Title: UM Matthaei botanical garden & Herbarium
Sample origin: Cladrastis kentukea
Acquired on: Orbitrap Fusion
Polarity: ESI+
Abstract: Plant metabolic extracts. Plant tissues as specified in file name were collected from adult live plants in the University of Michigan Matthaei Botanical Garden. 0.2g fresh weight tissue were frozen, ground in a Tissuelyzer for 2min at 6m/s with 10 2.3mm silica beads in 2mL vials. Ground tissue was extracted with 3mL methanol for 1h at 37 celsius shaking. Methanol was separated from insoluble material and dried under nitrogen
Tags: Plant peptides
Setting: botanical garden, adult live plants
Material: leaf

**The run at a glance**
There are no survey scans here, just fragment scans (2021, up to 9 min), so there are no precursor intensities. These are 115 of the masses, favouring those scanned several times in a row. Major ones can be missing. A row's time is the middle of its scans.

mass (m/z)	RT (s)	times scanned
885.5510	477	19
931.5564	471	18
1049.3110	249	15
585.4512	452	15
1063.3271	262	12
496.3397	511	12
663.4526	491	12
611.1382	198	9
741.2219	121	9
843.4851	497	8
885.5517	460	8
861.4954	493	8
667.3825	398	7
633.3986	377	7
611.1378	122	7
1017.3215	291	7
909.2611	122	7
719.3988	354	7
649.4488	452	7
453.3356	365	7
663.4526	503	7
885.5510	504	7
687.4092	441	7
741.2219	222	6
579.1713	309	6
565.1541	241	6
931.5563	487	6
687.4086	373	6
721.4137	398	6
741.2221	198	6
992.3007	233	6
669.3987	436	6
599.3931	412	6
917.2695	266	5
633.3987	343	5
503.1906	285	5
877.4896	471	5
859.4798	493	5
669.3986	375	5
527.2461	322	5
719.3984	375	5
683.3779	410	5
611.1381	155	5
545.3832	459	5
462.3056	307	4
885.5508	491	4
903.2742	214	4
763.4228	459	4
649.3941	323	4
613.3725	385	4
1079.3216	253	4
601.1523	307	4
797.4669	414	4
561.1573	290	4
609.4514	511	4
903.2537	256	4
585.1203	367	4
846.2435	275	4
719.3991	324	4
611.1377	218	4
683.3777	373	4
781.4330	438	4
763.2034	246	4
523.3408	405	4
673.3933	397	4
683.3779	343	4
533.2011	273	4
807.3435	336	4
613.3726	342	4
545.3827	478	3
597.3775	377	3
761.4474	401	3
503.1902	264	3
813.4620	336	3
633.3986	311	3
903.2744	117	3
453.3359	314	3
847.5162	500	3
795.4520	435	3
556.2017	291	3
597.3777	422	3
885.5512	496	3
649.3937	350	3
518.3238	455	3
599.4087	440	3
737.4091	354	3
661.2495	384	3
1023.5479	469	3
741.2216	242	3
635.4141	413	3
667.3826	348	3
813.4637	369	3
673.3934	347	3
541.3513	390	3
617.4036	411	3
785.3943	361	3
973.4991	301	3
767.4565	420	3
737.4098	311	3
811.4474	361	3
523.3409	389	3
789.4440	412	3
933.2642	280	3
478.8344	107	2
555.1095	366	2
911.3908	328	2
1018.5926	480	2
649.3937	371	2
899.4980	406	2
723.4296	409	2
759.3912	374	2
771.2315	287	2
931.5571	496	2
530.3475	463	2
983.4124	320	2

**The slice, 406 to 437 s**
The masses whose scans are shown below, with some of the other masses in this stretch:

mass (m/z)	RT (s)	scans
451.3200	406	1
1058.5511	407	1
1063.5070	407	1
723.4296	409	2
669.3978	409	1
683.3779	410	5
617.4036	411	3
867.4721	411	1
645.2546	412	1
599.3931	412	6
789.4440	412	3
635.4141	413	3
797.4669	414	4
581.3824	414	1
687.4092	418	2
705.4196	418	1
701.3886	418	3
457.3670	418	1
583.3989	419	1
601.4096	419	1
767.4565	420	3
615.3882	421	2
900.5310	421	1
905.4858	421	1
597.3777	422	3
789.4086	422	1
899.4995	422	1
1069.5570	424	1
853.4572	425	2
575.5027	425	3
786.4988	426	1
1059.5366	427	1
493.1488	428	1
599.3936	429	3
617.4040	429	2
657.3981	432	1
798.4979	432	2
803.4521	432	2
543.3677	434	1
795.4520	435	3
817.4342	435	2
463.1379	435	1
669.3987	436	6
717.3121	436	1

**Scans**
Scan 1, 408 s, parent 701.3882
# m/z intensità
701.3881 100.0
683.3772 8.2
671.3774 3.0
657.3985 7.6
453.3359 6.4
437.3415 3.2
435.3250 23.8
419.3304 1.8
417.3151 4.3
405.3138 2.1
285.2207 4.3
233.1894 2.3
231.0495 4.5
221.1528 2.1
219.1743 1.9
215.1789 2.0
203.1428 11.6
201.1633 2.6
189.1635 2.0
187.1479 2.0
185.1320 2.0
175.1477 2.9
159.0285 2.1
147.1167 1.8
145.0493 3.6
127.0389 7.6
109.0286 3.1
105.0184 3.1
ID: Tentative composition C39H57O11+.
Assigned peaks:
  105.0184 C3H5O4+
  109.0286 C6H5O2+
  127.0389 C6H7O3+
  145.0493 C6H9O4+
  147.1167 C11H15+
  159.0285 C6H7O5+
  175.1477 C13H19+
  185.1320 C14H17+
  187.1479 C14H19+
  189.1635 C14H21+
  201.1633 C15H21+
  203.1428 C14H19O+
  215.1789 C16H23+
  219.1743 C15H23O+
  221.1528 C14H21O2+
  231.0495 C9H11O7+
  233.1894 C16H25O+
  285.2207 C20H29O+
  405.3138 C29H41O+
  417.3151 C30H41O+
  419.3304 C30H43O+
  435.3250 C30H43O2+
  437.3415 C30H45O2+
  453.3359 C30H45O3+
  657.3985 C38H57O9+ loss of CO2
  671.3774 C38H55O10+ loss of CH2O
  683.3772 C39H55O10+ loss of H2O
  701.3881 C39H57O11+ (precursor)

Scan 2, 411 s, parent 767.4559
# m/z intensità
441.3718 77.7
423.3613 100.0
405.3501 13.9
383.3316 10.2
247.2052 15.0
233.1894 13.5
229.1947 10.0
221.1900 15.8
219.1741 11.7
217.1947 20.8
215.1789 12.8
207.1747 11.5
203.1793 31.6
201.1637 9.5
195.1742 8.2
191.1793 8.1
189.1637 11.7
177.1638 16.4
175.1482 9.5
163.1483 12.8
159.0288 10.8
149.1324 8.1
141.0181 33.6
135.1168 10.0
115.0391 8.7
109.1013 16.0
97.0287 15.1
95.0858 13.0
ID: [M+H]+ of C41H66O13; probably Soyasaponin IV, CC1(C)CC(O)C2(C)CCC3(C)C(=CCC4C5(C)CCC(OC6OC(C(=O)O)C(O)C(O)C6OC6OCC(O)C(O)C6O)C(C)(CO)C5CCC43C)C2C1 or a near isomer.
Candidates for C41H66O13 [M+H]+, with the chance of each:
  0.30 Soyasaponin IV, CC1(C)CC(O)C2(C)CCC3(C)C(=CCC4C5(C)CCC(OC6OC(C(=O)O)C(O)C(O)C6OC6OCC(O)C(O)C6O)C(C)(CO)C5CCC43C)C2C1
  0.05 CC1(C)CC(O)C2(C)CCC3(C)C(=CCC4C5(C)CCC(OC6OC(C(=O)O)C(O)C(O)C6OC6OC(CO)C(O)C6O)C(C)(CO)C5CCC43C)C2C1
  0.65 other
Assigned peaks:
  95.0858 C7H11+
  97.0287 C5H5O2+
  109.1013 C8H13+
  115.0391 C5H7O3+
  135.1168 C10H15+
  141.0181 C6H5O4+
  149.1324 C11H17+
  159.0288 C6H7O5+
  163.1483 C12H19+
  175.1482 C13H19+
  177.1638 C13H21+
  189.1637 C14H21+
  191.1793 C14H23+
  195.1742 C13H23O+
  201.1637 C15H21+
  203.1793 C15H23+
  207.1747 C14H23O+
  215.1789 C16H23+
  217.1947 C16H25+
  219.1741 C15H23O+
  221.1900 C15H25O+
  229.1947 C17H25+
  233.1894 C16H25O+
  247.2052 C17H27O+
  383.3316 C27H43O+
  405.3501 C30H45+
  423.3613 C30H47O+
  441.3718 C30H49O2+

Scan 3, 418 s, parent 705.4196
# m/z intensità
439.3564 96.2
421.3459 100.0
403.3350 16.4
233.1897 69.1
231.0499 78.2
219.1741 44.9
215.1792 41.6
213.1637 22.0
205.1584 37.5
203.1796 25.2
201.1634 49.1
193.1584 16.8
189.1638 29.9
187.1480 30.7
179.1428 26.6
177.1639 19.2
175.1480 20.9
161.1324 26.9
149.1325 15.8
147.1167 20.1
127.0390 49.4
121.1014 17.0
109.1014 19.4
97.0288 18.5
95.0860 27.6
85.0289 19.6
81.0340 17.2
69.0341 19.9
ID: C39H61O11+; most likely C39H60O11 as [M+H]+. No structure assigned.
Assigned peaks:
  69.0341 C4H5O+
  81.0340 C5H5O+
  85.0289 C4H5O2+
  95.0860 C7H11+
  97.0288 C5H5O2+
  109.1014 C8H13+
  127.0390 C6H7O3+
  147.1167 C11H15+
  149.1325 C11H17+
  161.1324 C12H17+
  175.1480 C13H19+
  177.1639 C13H21+
  179.1428 C12H19O+
  187.1480 C14H19+
  189.1638 C14H21+
  193.1584 C13H21O+
  201.1634 C15H21+
  203.1796 C15H23+
  205.1584 C14H21O+
  213.1637 C16H21+
  215.1792 C16H23+
  219.1741 C15H23O+
  231.0499 C9H11O7+
  233.1897 C16H25O+
  403.3350 C30H43+
  421.3459 C30H45O+
  439.3564 C30H47O2+

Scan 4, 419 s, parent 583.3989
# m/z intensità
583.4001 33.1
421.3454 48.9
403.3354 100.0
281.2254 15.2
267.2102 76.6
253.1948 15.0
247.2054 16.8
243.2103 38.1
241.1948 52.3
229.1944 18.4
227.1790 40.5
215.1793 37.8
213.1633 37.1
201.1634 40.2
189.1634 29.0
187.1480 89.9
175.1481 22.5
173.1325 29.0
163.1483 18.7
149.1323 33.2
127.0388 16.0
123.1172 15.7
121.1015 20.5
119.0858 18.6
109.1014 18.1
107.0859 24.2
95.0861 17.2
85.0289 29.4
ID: The ion is C36H55O6+. Likely class: Prenol lipids.
Assigned peaks:
  85.0289 C4H5O2+
  95.0861 C7H11+
  107.0859 C8H11+
  109.1014 C8H13+
  119.0858 C9H11+
  123.1172 C9H15+
  127.0388 C6H7O3+
  149.1323 C11H17+
  163.1483 C12H19+
  173.1325 C13H17+
  175.1481 C13H19+
  187.1480 C14H19+
  189.1634 C14H21+
  201.1634 C15H21+
  213.1633 C16H21+
  215.1793 C16H23+
  227.1790 C17H23+
  229.1944 C17H25+
  241.1948 C18H25+
  243.2103 C18H27+
  247.2054 C17H27O+
  253.1948 C19H25+
  267.2102 C20H27+
  281.2254 C21H29+
  403.3354 C30H43+ loss of C6H12O6
  421.3454 C30H45O+ loss of C6H10O5
  583.4001 C36H55O6+ (precursor)

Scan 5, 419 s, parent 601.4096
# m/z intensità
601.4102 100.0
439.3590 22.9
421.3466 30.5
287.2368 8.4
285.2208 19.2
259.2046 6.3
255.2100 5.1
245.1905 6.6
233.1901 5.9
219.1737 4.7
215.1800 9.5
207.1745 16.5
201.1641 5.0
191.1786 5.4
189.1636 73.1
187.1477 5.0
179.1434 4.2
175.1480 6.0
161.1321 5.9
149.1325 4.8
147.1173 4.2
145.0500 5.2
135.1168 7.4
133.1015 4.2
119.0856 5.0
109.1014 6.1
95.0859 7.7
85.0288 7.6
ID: Tentative composition C36H57O7+.
Assigned peaks:
  85.0288 C4H5O2+
  95.0859 C7H11+
  109.1014 C8H13+
  119.0856 C9H11+
  133.1015 C10H13+
  135.1168 C10H15+
  145.0500 C6H9O4+
  147.1173 C11H15+
  149.1325 C11H17+
  161.1321 C12H17+
  175.1480 C13H19+
  179.1434 C12H19O+
  187.1477 C14H19+
  189.1636 C14H21+
  191.1786 C14H23+
  201.1641 C15H21+
  207.1745 C14H23O+
  215.1800 C16H23+
  219.1737 C15H23O+
  233.1901 C16H25O+
  245.1905 C17H25O+
  255.2100 C19H27+
  259.2046 C18H27O+
  285.2208 C20H29O+
  287.2368 C20H31O+
  421.3466 C30H45O+ loss of C6H12O6
  601.4102 C36H57O7+ (precursor)

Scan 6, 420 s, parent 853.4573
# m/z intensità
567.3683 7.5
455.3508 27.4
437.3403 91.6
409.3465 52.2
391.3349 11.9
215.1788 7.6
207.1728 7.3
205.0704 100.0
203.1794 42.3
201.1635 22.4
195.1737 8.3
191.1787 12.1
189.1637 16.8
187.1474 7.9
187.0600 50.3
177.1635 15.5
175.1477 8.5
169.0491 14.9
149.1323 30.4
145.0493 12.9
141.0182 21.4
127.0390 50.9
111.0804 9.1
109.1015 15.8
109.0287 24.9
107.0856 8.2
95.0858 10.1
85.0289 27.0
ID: C44H69O16+; most likely C44H68O16 as [M+H]+. No structure assigned. Likely class: Prenol lipids.
Assigned peaks:
  85.0289 C4H5O2+
  95.0858 C7H11+
  107.0856 C8H11+
  109.0287 C6H5O2+
  109.1015 C8H13+
  111.0804 C7H11O+
  127.0390 C6H7O3+
  141.0182 C6H5O4+
  145.0493 C6H9O4+
  149.1323 C11H17+
  169.0491 C8H9O4+
  175.1477 C13H19+
  177.1635 C13H21+
  187.0600 C8H11O5+
  187.1474 C14H19+
  189.1637 C14H21+
  191.1787 C14H23+
  195.1737 C13H23O+
  201.1635 C15H21+
  203.1794 C15H23+
  205.0704 C8H13O6+
  215.1788 C16H23+
  391.3349 C29H43+
  409.3465 C29H45O+
  437.3403 C30H45O2+
  455.3508 C30H47O3+
  567.3683 C35H51O6+

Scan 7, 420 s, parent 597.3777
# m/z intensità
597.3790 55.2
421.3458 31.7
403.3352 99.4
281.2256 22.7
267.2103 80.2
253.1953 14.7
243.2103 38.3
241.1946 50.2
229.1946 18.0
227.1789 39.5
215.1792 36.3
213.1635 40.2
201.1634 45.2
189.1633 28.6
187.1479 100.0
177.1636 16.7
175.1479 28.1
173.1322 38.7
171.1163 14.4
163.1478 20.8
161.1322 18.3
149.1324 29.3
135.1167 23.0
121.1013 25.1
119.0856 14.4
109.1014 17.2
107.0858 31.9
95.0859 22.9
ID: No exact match. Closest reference: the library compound, CC(=O)OCC1(C)C(OC(C)=O)CCC2(C)CC3CCC4=C(CC(=O)C5C4(C)CCC(OC(C)=O)C5(C)C)CC3(C)CC21 ([M+H]+ 599.3942), shifted by -2.0157 (-H2). Ion C36H53O7+, neutral C36H52O7. The formula is firmer than the structure.
Assigned peaks:
  95.0859 C7H11+
  107.0858 C8H11+
  109.1014 C8H13+
  119.0856 C9H11+
  135.1167 C10H15+
  149.1324 C11H17+
  161.1322 C12H17+
  163.1478 C12H19+
  171.1163 C13H15+
  173.1322 C13H17+
  175.1479 C13H19+
  177.1636 C13H21+
  187.1479 C14H19+
  189.1633 C14H21+
  201.1634 C15H21+
  213.1635 C16H21+
  215.1792 C16H23+
  227.1789 C17H23+
  229.1946 C17H25+
  241.1946 C18H25+
  253.1953 C19H25+
  403.3352 C30H43+ loss of C6H10O7
  421.3458 C30H45O+ loss of C6H8O6
  597.3790 C36H53O7+ (precursor)

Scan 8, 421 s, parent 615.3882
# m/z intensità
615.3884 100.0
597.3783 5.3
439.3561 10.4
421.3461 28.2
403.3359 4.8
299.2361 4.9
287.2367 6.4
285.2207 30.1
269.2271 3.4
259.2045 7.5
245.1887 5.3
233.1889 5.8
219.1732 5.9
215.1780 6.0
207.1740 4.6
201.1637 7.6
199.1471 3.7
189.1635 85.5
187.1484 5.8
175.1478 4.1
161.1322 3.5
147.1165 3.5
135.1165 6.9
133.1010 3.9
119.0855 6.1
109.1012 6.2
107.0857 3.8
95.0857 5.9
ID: The ion is C36H55O8+.
Assigned peaks:
  95.0857 C7H11+
  107.0857 C8H11+
  109.1012 C8H13+
  119.0855 C9H11+
  133.1010 C10H13+
  135.1165 C10H15+
  147.1165 C11H15+
  161.1322 C12H17+
  175.1478 C13H19+
  187.1484 C14H19+
  189.1635 C14H21+
  199.1471 C15H19+
  201.1637 C15H21+
  207.1740 C14H23O+
  219.1732 C15H23O+
  233.1889 C16H25O+
  259.2045 C18H27O+
  269.2271 C20H29+
  285.2207 C20H29O+
  287.2367 C20H31O+
  299.2361 C21H31O+
  403.3359 C30H43+
  421.3461 C30H45O+ loss of C6H10O7
  439.3561 C30H47O2+ loss of C6H8O6
  597.3783 C36H53O7+ loss of H2O
  615.3884 C36H55O8+ (precursor)

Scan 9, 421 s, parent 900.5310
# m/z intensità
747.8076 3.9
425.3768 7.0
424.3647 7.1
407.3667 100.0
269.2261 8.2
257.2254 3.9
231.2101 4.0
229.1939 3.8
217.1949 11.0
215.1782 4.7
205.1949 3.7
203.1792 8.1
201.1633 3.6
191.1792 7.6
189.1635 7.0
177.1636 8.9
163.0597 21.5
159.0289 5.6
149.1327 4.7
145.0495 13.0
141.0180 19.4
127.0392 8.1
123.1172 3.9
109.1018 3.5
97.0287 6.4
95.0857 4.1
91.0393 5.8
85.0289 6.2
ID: C46H78NO16+; most likely C46H74O16 as [M+NH4]+. No structure assigned.
Assigned peaks:
  85.0289 C4H5O2+
  91.0393 C3H7O3+
  95.0857 C7H11+
  97.0287 C5H5O2+
  127.0392 C6H7O3+
  141.0180 C6H5O4+
  145.0495 C6H9O4+
  149.1327 C11H17+
  159.0289 C6H7O5+
  163.0597 C6H11O5+
  177.1636 C13H21+
  189.1635 C14H21+
  191.1792 C14H23+
  203.1792 C15H23+
  217.1949 C16H25+
  269.2261 C20H29+
  407.3667 C30H47+
  425.3768 C30H49O+

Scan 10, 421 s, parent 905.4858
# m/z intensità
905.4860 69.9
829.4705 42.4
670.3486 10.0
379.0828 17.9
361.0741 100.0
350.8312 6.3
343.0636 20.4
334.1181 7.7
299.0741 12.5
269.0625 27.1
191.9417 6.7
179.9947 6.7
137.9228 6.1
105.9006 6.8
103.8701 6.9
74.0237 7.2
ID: Appears at about the same time as scan 9, and the two masses fit one molecule, C46H74O16, as [M+NH4]+ there and [M+Na]+ here. The ion is then C46H74NaO16+.
Assigned peaks:
  269.0625 C10H14NaO7+
  299.0741 C11H16NaO8+
  343.0636 C12H16NaO10+
  361.0741 C12H18NaO11+
  379.0828 C12H20NaO12+
  905.4860 C46H74NaO16+ (precursor)

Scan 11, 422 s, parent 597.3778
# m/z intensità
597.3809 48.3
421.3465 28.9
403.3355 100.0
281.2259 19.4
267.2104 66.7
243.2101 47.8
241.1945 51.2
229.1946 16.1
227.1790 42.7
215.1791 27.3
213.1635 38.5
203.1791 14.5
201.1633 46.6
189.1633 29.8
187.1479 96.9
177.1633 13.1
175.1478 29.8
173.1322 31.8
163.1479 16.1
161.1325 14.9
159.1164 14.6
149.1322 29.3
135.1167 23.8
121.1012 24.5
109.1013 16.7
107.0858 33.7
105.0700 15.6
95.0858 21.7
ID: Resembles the [M+H]+ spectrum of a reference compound (CC(=O)OCC1(C)C(OC(C)=O)CCC2(C)CC3CCC4C(=CC(=O)C5C(C)(C)C(OC(C)=O)CCC45C)CC3(C)CC21, m/z 599.3942); the precursor differs by -H2. So [M+H]+ of C36H52O7. The formula is firmer than the structure.
Assigned peaks:
  95.0858 C7H11+
  105.0700 C8H9+
  107.0858 C8H11+
  109.1013 C8H13+
  135.1167 C10H15+
  149.1322 C11H17+
  159.1164 C12H15+
  161.1325 C12H17+
  163.1479 C12H19+
  173.1322 C13H17+
  175.1478 C13H19+
  177.1633 C13H21+
  187.1479 C14H19+
  189.1633 C14H21+
  201.1633 C15H21+
  203.1791 C15H23+
  213.1635 C16H21+
  215.1791 C16H23+
  227.1790 C17H23+
  229.1946 C17H25+
  241.1945 C18H25+
  403.3355 C30H43+ loss of C6H10O7
  421.3465 C30H45O+ loss of C6H8O6
  597.3809 C36H53O7+ (precursor)

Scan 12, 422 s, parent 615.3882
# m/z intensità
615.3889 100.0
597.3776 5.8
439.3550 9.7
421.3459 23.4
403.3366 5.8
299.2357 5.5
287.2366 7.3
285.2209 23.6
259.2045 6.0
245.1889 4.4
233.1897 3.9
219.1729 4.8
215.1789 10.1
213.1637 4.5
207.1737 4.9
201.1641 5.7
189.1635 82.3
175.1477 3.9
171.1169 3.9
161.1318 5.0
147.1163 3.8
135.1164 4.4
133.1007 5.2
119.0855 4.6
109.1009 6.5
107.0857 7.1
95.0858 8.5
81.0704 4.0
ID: The ion is C36H55O8+.
Assigned peaks:
  81.0704 C6H9+
  95.0858 C7H11+
  107.0857 C8H11+
  109.1009 C8H13+
  119.0855 C9H11+
  133.1007 C10H13+
  135.1164 C10H15+
  147.1163 C11H15+
  161.1318 C12H17+
  171.1169 C13H15+
  175.1477 C13H19+
  189.1635 C14H21+
  201.1641 C15H21+
  207.1737 C14H23O+
  213.1637 C16H21+
  215.1789 C16H23+
  233.1897 C16H25O+
  245.1889 C17H25O+
  259.2045 C18H27O+
  285.2209 C20H29O+
  287.2366 C20H31O+
  299.2357 C21H31O+
  403.3366 C30H43+
  421.3459 C30H45O+ loss of C6H10O7
  439.3550 C30H47O2+ loss of C6H8O6
  597.3776 C36H53O7+ loss of H2O
  615.3889 C36H55O8+ (precursor)

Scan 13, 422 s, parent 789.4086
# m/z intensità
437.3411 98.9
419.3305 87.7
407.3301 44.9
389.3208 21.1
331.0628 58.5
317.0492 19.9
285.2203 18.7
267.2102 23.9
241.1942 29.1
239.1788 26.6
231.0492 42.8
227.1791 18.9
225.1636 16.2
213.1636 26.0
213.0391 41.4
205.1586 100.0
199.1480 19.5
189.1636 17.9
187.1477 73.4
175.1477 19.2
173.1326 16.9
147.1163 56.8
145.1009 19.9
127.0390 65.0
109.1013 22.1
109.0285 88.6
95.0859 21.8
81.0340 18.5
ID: Low-mass fragments fit 173.1326 C13H17+, 147.1163 C11H15+, 145.1009 C11H13+, 127.0390 C6H7O3+, 109.1013 C8H13+, 109.0285 C6H5O2+, 95.0859 C7H11+, 81.0340 C5H5O+. Formula: undetermined. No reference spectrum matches.

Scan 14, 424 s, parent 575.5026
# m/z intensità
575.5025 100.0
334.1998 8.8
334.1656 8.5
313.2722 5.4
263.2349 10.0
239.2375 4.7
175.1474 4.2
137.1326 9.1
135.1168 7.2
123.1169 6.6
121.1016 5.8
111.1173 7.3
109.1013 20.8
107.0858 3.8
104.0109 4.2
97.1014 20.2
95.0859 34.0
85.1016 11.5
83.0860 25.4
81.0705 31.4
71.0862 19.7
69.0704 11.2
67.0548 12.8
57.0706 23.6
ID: C37H67O4+; most likely C37H68O5 as [M+H-H2O]+. No structure assigned. Likely class: Glycerolipids.
Assigned peaks:
  57.0706 C4H9+
  67.0548 C5H7+
  69.0704 C5H9+
  71.0862 C5H11+
  81.0705 C6H9+
  83.0860 C6H11+
  85.1016 C6H13+
  95.0859 C7H11+
  97.1014 C7H13+
  107.0858 C8H11+
  109.1013 C8H13+
  111.1173 C8H15+
  123.1169 C9H15+
  135.1168 C10H15+
  137.1326 C10H17+
  175.1474 C13H19+
  239.2375 C16H31O+
  313.2722 C19H37O3+
  575.5025 C37H67O4+ (precursor)

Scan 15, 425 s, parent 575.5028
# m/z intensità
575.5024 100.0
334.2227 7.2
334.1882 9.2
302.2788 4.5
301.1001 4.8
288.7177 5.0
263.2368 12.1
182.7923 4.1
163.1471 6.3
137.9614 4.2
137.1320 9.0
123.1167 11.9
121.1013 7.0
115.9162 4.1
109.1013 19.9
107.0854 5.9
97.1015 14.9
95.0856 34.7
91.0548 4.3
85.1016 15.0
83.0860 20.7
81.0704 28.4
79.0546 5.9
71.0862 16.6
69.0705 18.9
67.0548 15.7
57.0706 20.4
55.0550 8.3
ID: C37H67O4+; most likely C37H68O5 as [M+H-H2O]+. No structure assigned. Likely class: Glycerolipids.
Assigned peaks:
  55.0550 C4H7+
  57.0706 C4H9+
  67.0548 C5H7+
  69.0705 C5H9+
  71.0862 C5H11+
  79.0546 C6H7+
  81.0704 C6H9+
  83.0860 C6H11+
  85.1016 C6H13+
  91.0548 C7H7+
  95.0856 C7H11+
  97.1015 C7H13+
  107.0854 C8H11+
  109.1013 C8H13+
  123.1167 C9H15+
  137.1320 C10H17+
  163.1471 C12H19+
  263.2368 C18H31O+
  575.5024 C37H67O4+ (precursor)

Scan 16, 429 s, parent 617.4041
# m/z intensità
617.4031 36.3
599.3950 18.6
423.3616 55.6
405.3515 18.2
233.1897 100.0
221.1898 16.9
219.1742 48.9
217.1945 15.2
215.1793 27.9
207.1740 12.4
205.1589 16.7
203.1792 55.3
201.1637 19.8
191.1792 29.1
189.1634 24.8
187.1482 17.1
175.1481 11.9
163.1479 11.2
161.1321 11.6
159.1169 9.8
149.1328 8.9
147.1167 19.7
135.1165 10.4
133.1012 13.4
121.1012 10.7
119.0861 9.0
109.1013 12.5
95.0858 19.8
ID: The ion is C36H57O8+.
Candidates for C36H58O9 [M+H-H2O]+, with the chance of each:
  0.22 soyasapogenol B 3-O-beta-glucuronide, CC1(C)CC(O)C2(C)CCC3(C)C(=CCC4C5(C)CCC(OC6OC(C(=O)O)C(O)C(O)C6O)C(C)(CO)C5CCC43C)C2C1
  0.78 other
Assigned peaks:
  95.0858 C7H11+
  109.1013 C8H13+
  119.0861 C9H11+
  133.1012 C10H13+
  135.1165 C10H15+
  147.1167 C11H15+
  149.1328 C11H17+
  159.1169 C12H15+
  161.1321 C12H17+
  163.1479 C12H19+
  175.1481 C13H19+
  187.1482 C14H19+
  189.1634 C14H21+
  191.1792 C14H23+
  201.1637 C15H21+
  203.1792 C15H23+
  205.1589 C14H21O+
  207.1740 C14H23O+
  215.1793 C16H23+
  217.1945 C16H25+
  219.1742 C15H23O+
  221.1898 C15H25O+
  233.1897 C16H25O+
  405.3515 C30H45+
  423.3616 C30H47O+ loss of C6H10O7
  599.3950 C36H55O7+ loss of H2O
  617.4031 C36H57O8+ (precursor)

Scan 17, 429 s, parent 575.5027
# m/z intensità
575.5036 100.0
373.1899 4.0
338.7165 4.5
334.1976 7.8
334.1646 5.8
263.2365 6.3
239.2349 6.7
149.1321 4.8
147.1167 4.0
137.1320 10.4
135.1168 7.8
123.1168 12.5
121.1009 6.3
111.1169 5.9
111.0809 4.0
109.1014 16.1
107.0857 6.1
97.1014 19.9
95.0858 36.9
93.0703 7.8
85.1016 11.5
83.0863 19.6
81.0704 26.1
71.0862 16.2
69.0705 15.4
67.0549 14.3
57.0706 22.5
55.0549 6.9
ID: C37H67O4+; most likely C37H68O5 as [M+H-H2O]+. No structure assigned. Likely class: Glycerolipids.
Assigned peaks:
  55.0549 C4H7+
  57.0706 C4H9+
  67.0549 C5H7+
  69.0705 C5H9+
  71.0862 C5H11+
  81.0704 C6H9+
  83.0863 C6H11+
  85.1016 C6H13+
  93.0703 C7H9+
  95.0858 C7H11+
  97.1014 C7H13+
  107.0857 C8H11+
  109.1014 C8H13+
  111.0809 C7H11O+
  111.1169 C8H15+
  123.1168 C9H15+
  135.1168 C10H15+
  137.1320 C10H17+
  147.1167 C11H15+
  149.1321 C11H17+
  263.2365 C18H31O+
  575.5036 C37H67O4+ (precursor)

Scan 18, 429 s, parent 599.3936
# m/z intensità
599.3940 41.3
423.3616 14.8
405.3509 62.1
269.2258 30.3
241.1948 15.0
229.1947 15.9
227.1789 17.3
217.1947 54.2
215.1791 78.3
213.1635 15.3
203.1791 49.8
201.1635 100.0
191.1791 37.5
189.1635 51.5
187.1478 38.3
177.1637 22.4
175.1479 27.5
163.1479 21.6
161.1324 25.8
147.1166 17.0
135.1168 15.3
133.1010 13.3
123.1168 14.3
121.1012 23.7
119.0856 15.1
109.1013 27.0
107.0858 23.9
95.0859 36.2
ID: The ion is C36H55O7+.
Assigned peaks:
  95.0859 C7H11+
  107.0858 C8H11+
  109.1013 C8H13+
  119.0856 C9H11+
  123.1168 C9H15+
  133.1010 C10H13+
  135.1168 C10H15+
  147.1166 C11H15+
  161.1324 C12H17+
  163.1479 C12H19+
  175.1479 C13H19+
  177.1637 C13H21+
  187.1478 C14H19+
  189.1635 C14H21+
  191.1791 C14H23+
  201.1635 C15H21+
  203.1791 C15H23+
  213.1635 C16H21+
  215.1791 C16H23+
  217.1947 C16H25+
  227.1789 C17H23+
  229.1947 C17H25+
  241.1948 C18H25+
  269.2258 C20H29+
  405.3509 C30H45+ loss of C6H10O7
  423.3616 C30H47O+ loss of C6H8O6
  599.3940 C36H55O7+ (precursor)

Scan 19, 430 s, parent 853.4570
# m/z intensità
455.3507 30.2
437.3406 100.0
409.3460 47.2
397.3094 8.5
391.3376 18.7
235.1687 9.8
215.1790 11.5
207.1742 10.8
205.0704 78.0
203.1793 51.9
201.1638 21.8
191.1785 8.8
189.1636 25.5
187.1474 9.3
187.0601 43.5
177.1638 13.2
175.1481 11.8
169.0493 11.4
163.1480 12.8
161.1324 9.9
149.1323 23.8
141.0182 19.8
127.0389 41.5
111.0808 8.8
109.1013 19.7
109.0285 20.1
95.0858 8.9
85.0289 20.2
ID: C44H69O16+; most likely C44H68O16 as [M+H]+. No structure assigned. Likely class: Prenol lipids.
Assigned peaks:
  85.0289 C4H5O2+
  95.0858 C7H11+
  109.0285 C6H5O2+
  109.1013 C8H13+
  111.0808 C7H11O+
  127.0389 C6H7O3+
  141.0182 C6H5O4+
  149.1323 C11H17+
  161.1324 C12H17+
  163.1480 C12H19+
  169.0493 C8H9O4+
  175.1481 C13H19+
  177.1638 C13H21+
  187.0601 C8H11O5+
  187.1474 C14H19+
  189.1636 C14H21+
  191.1785 C14H23+
  201.1638 C15H21+
  203.1793 C15H23+
  205.0704 C8H13O6+
  207.1742 C14H23O+
  215.1790 C16H23+
  235.1687 C15H23O2+
  397.3094 C27H41O2+
  409.3460 C29H45O+
  437.3406 C30H45O2+
  455.3507 C30H47O3+

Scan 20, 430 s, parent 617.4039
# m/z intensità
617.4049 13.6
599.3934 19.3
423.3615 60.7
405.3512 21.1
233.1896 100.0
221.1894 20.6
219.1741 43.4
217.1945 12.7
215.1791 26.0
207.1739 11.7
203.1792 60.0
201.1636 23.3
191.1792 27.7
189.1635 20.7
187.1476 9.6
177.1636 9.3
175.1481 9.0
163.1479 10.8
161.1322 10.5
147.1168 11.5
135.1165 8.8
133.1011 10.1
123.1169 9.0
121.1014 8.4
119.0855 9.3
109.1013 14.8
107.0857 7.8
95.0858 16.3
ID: The ion is C36H57O8+.
Candidates for C36H58O9 [M+H-H2O]+, with the chance of each:
  0.22 soyasapogenol B 3-O-beta-glucuronide, CC1(C)CC(O)C2(C)CCC3(C)C(=CCC4C5(C)CCC(OC6OC(C(=O)O)C(O)C(O)C6O)C(C)(CO)C5CCC43C)C2C1
  0.78 other
Assigned peaks:
  95.0858 C7H11+
  107.0857 C8H11+
  109.1013 C8H13+
  119.0855 C9H11+
  123.1169 C9H15+
  133.1011 C10H13+
  135.1165 C10H15+
  147.1168 C11H15+
  161.1322 C12H17+
  163.1479 C12H19+
  175.1481 C13H19+
  177.1636 C13H21+
  187.1476 C14H19+
  189.1635 C14H21+
  191.1792 C14H23+
  201.1636 C15H21+
  203.1792 C15H23+
  207.1739 C14H23O+
  215.1791 C16H23+
  217.1945 C16H25+
  219.1741 C15H23O+
  221.1894 C15H25O+
  233.1896 C16H25O+
  405.3512 C30H45+
  423.3615 C30H47O+ loss of C6H10O7
  599.3934 C36H55O7+ loss of H2O
  617.4049 C36H57O8+ (precursor)

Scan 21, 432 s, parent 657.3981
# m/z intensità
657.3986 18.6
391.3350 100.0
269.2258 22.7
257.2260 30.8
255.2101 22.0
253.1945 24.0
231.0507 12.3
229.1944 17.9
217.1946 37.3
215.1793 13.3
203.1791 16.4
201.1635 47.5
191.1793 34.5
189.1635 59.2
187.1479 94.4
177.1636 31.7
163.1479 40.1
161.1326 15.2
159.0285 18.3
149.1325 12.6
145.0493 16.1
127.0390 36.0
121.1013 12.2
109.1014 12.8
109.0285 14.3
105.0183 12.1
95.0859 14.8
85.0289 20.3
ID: Tentative composition C38H57O9+.
Assigned peaks:
  85.0289 C4H5O2+
  95.0859 C7H11+
  105.0183 C3H5O4+
  109.0285 C6H5O2+
  109.1014 C8H13+
  127.0390 C6H7O3+
  145.0493 C6H9O4+
  149.1325 C11H17+
  159.0285 C6H7O5+
  161.1326 C12H17+
  163.1479 C12H19+
  177.1636 C13H21+
  187.1479 C14H19+
  189.1635 C14H21+
  191.1793 C14H23+
  201.1635 C15H21+
  203.1791 C15H23+
  215.1793 C16H23+
  217.1946 C16H25+
  229.1944 C17H25+
  231.0507 C9H11O7+
  253.1945 C19H25+
  255.2101 C19H27+
  257.2260 C19H29+
  269.2258 C20H29+
  391.3350 C29H43+
  657.3986 C38H57O9+ (precursor)

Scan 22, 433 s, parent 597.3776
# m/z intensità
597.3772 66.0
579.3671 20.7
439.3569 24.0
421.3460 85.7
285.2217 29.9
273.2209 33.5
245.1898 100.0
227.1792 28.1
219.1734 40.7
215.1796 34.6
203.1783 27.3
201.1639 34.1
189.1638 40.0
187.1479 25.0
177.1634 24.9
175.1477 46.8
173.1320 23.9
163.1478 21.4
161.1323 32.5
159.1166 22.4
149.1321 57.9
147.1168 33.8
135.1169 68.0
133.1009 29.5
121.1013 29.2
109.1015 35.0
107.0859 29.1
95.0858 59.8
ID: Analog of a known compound (CC(=O)OCC1(C)C(OC(C)=O)CCC2(C)CC3CCC4C(=CC(=O)C5C(C)(C)C(OC(C)=O)CCC45C)CC3(C)CC21); mass difference -2.0157, -H2. Likely C36H52O7, observed as [M+H]+. The scaffold is a hypothesis.
Assigned peaks:
  95.0858 C7H11+
  107.0859 C8H11+
  109.1015 C8H13+
  133.1009 C10H13+
  135.1169 C10H15+
  147.1168 C11H15+
  149.1321 C11H17+
  159.1166 C12H15+
  161.1323 C12H17+
  163.1478 C12H19+
  173.1320 C13H17+
  175.1477 C13H19+
  177.1634 C13H21+
  187.1479 C14H19+
  189.1638 C14H21+
  201.1639 C15H21+
  215.1796 C16H23+
  219.1734 C15H23O+
  227.1792 C17H23+
  245.1898 C17H25O+
  421.3460 C30H45O+ loss of C6H8O6
  579.3671 C36H51O6+ loss of H2O
  597.3772 C36H53O7+ (precursor)

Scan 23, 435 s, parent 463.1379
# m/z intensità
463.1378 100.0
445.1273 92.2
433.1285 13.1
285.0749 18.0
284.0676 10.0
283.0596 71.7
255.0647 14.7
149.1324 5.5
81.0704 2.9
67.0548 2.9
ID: The ion is C26H23O8+.
Assigned peaks:
  255.0647 C15H11O4+
  283.0596 C16H11O5+ loss of C10H12O3
  284.0676 C16H12O5+•
  285.0749 C16H13O5+ loss of C10H10O3
  433.1285 C25H21O7+ loss of CH2O
  445.1273 C26H21O7+ loss of H2O
  463.1378 C26H23O8+ (precursor)

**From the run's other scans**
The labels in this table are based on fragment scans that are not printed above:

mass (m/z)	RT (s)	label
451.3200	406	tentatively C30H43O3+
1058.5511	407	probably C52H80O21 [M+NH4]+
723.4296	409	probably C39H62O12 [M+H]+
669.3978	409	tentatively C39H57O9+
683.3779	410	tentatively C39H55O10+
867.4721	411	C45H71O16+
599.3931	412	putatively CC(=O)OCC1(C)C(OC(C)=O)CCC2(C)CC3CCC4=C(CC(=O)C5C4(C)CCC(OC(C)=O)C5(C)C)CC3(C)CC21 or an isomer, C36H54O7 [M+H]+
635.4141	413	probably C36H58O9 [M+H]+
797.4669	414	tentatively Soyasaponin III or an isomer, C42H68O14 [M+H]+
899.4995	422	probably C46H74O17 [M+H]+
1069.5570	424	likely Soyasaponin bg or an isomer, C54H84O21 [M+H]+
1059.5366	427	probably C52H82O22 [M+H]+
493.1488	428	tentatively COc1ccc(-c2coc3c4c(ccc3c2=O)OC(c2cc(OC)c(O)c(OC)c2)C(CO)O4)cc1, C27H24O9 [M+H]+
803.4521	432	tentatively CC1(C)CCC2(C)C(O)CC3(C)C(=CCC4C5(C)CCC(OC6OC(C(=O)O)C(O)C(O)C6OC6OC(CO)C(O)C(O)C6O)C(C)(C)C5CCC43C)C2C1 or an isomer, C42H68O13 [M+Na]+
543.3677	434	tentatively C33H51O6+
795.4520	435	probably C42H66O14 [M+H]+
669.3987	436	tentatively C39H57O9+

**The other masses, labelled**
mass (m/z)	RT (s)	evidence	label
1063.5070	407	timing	probably [M+Na]+ of the molecule that gives 1058.5511 (C52H80O21)
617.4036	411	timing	probably [M+H-H2O]+ of the molecule that gives 635.4141 (C36H58O9)
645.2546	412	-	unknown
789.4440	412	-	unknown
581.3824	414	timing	probably [M+H-H2O]+ of the molecule that gives 599.3931 (C36H54O7)
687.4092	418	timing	probably [M+H-H2O]+ of the molecule that gives 705.4196 (C39H60O11)
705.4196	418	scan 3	probably C39H60O11 [M+H]+
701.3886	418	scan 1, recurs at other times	tentatively C39H57O11+ (perhaps background, or a peak's tail)
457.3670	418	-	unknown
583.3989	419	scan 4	C36H55O6+
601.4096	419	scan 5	tentatively C36H57O7+
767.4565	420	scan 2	likely Soyasaponin IV or an isomer, C41H66O13 [M+H]+
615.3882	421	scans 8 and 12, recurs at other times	C36H55O8+ (perhaps background, or a peak's tail)
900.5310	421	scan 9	probably C46H74O16 [M+NH4]+
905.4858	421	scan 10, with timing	probably [M+Na]+ of the molecule that gives 900.5310 (C46H74O16)
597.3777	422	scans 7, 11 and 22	probably C36H52O7 [M+H]+
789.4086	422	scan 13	unknown
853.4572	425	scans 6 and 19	probably C44H68O16 [M+H]+
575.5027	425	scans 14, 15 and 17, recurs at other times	probably C37H68O5 [M+H-H2O]+ (perhaps background, or a peak's tail)
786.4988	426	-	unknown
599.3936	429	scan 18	C36H55O7+
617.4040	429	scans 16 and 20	C36H57O8+
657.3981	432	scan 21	tentatively C38H57O9+
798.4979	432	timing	probably [M+NH4]+ of the molecule that gives 803.4521 (C42H68O13)
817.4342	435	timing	probably [M+Na]+ of the molecule that gives 795.4520 (C42H66O14)
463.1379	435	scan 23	C26H23O8+
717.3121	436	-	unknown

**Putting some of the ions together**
- At 407 s, 2 masses probably come from one molecule, C52H80O21: 1058.5511 [M+NH4]+ and 1063.5070 [M+Na]+.
- At 412 s, 2 masses probably come from one molecule, putatively CC(=O)OCC1(C)C(OC(C)=O)CCC2(C)CC3CCC4=C(CC(=O)C5C4(C)CCC(OC(C)=O)C5(C)C)CC3(C)CC21 or an isomer (C36H54O7): 599.3931 [M+H]+ and 581.3824 [M+H-H2O]+.
- At 413 s, 2 masses probably come from one molecule, C36H58O9: 635.4141 [M+H]+ and 617.4036 [M+H-H2O]+.
- At 418 s, 2 masses probably come from one molecule, C39H60O11: 705.4196 [M+H]+ and 687.4092 [M+H-H2O]+.
- At 421 s, 2 masses probably come from one molecule, C46H74O16: 900.5310 [M+NH4]+ and 905.4858 [M+Na]+.
- At 432 s, 2 masses probably come from one molecule, tentatively CC1(C)CCC2(C)C(O)CC3(C)C(=CCC4C5(C)CCC(OC6OC(C(=O)O)C(O)C(O)C6OC6OC(CO)C(O)C(O)C6O)C(C)(C)C5CCC43C)C2C1 or an isomer (C42H68O13): 803.4521 [M+Na]+ and 798.4979 [M+NH4]+.
- At 435 s, 2 masses probably come from one molecule, C42H66O14: 795.4520 [M+H]+ and 817.4342 [M+Na]+.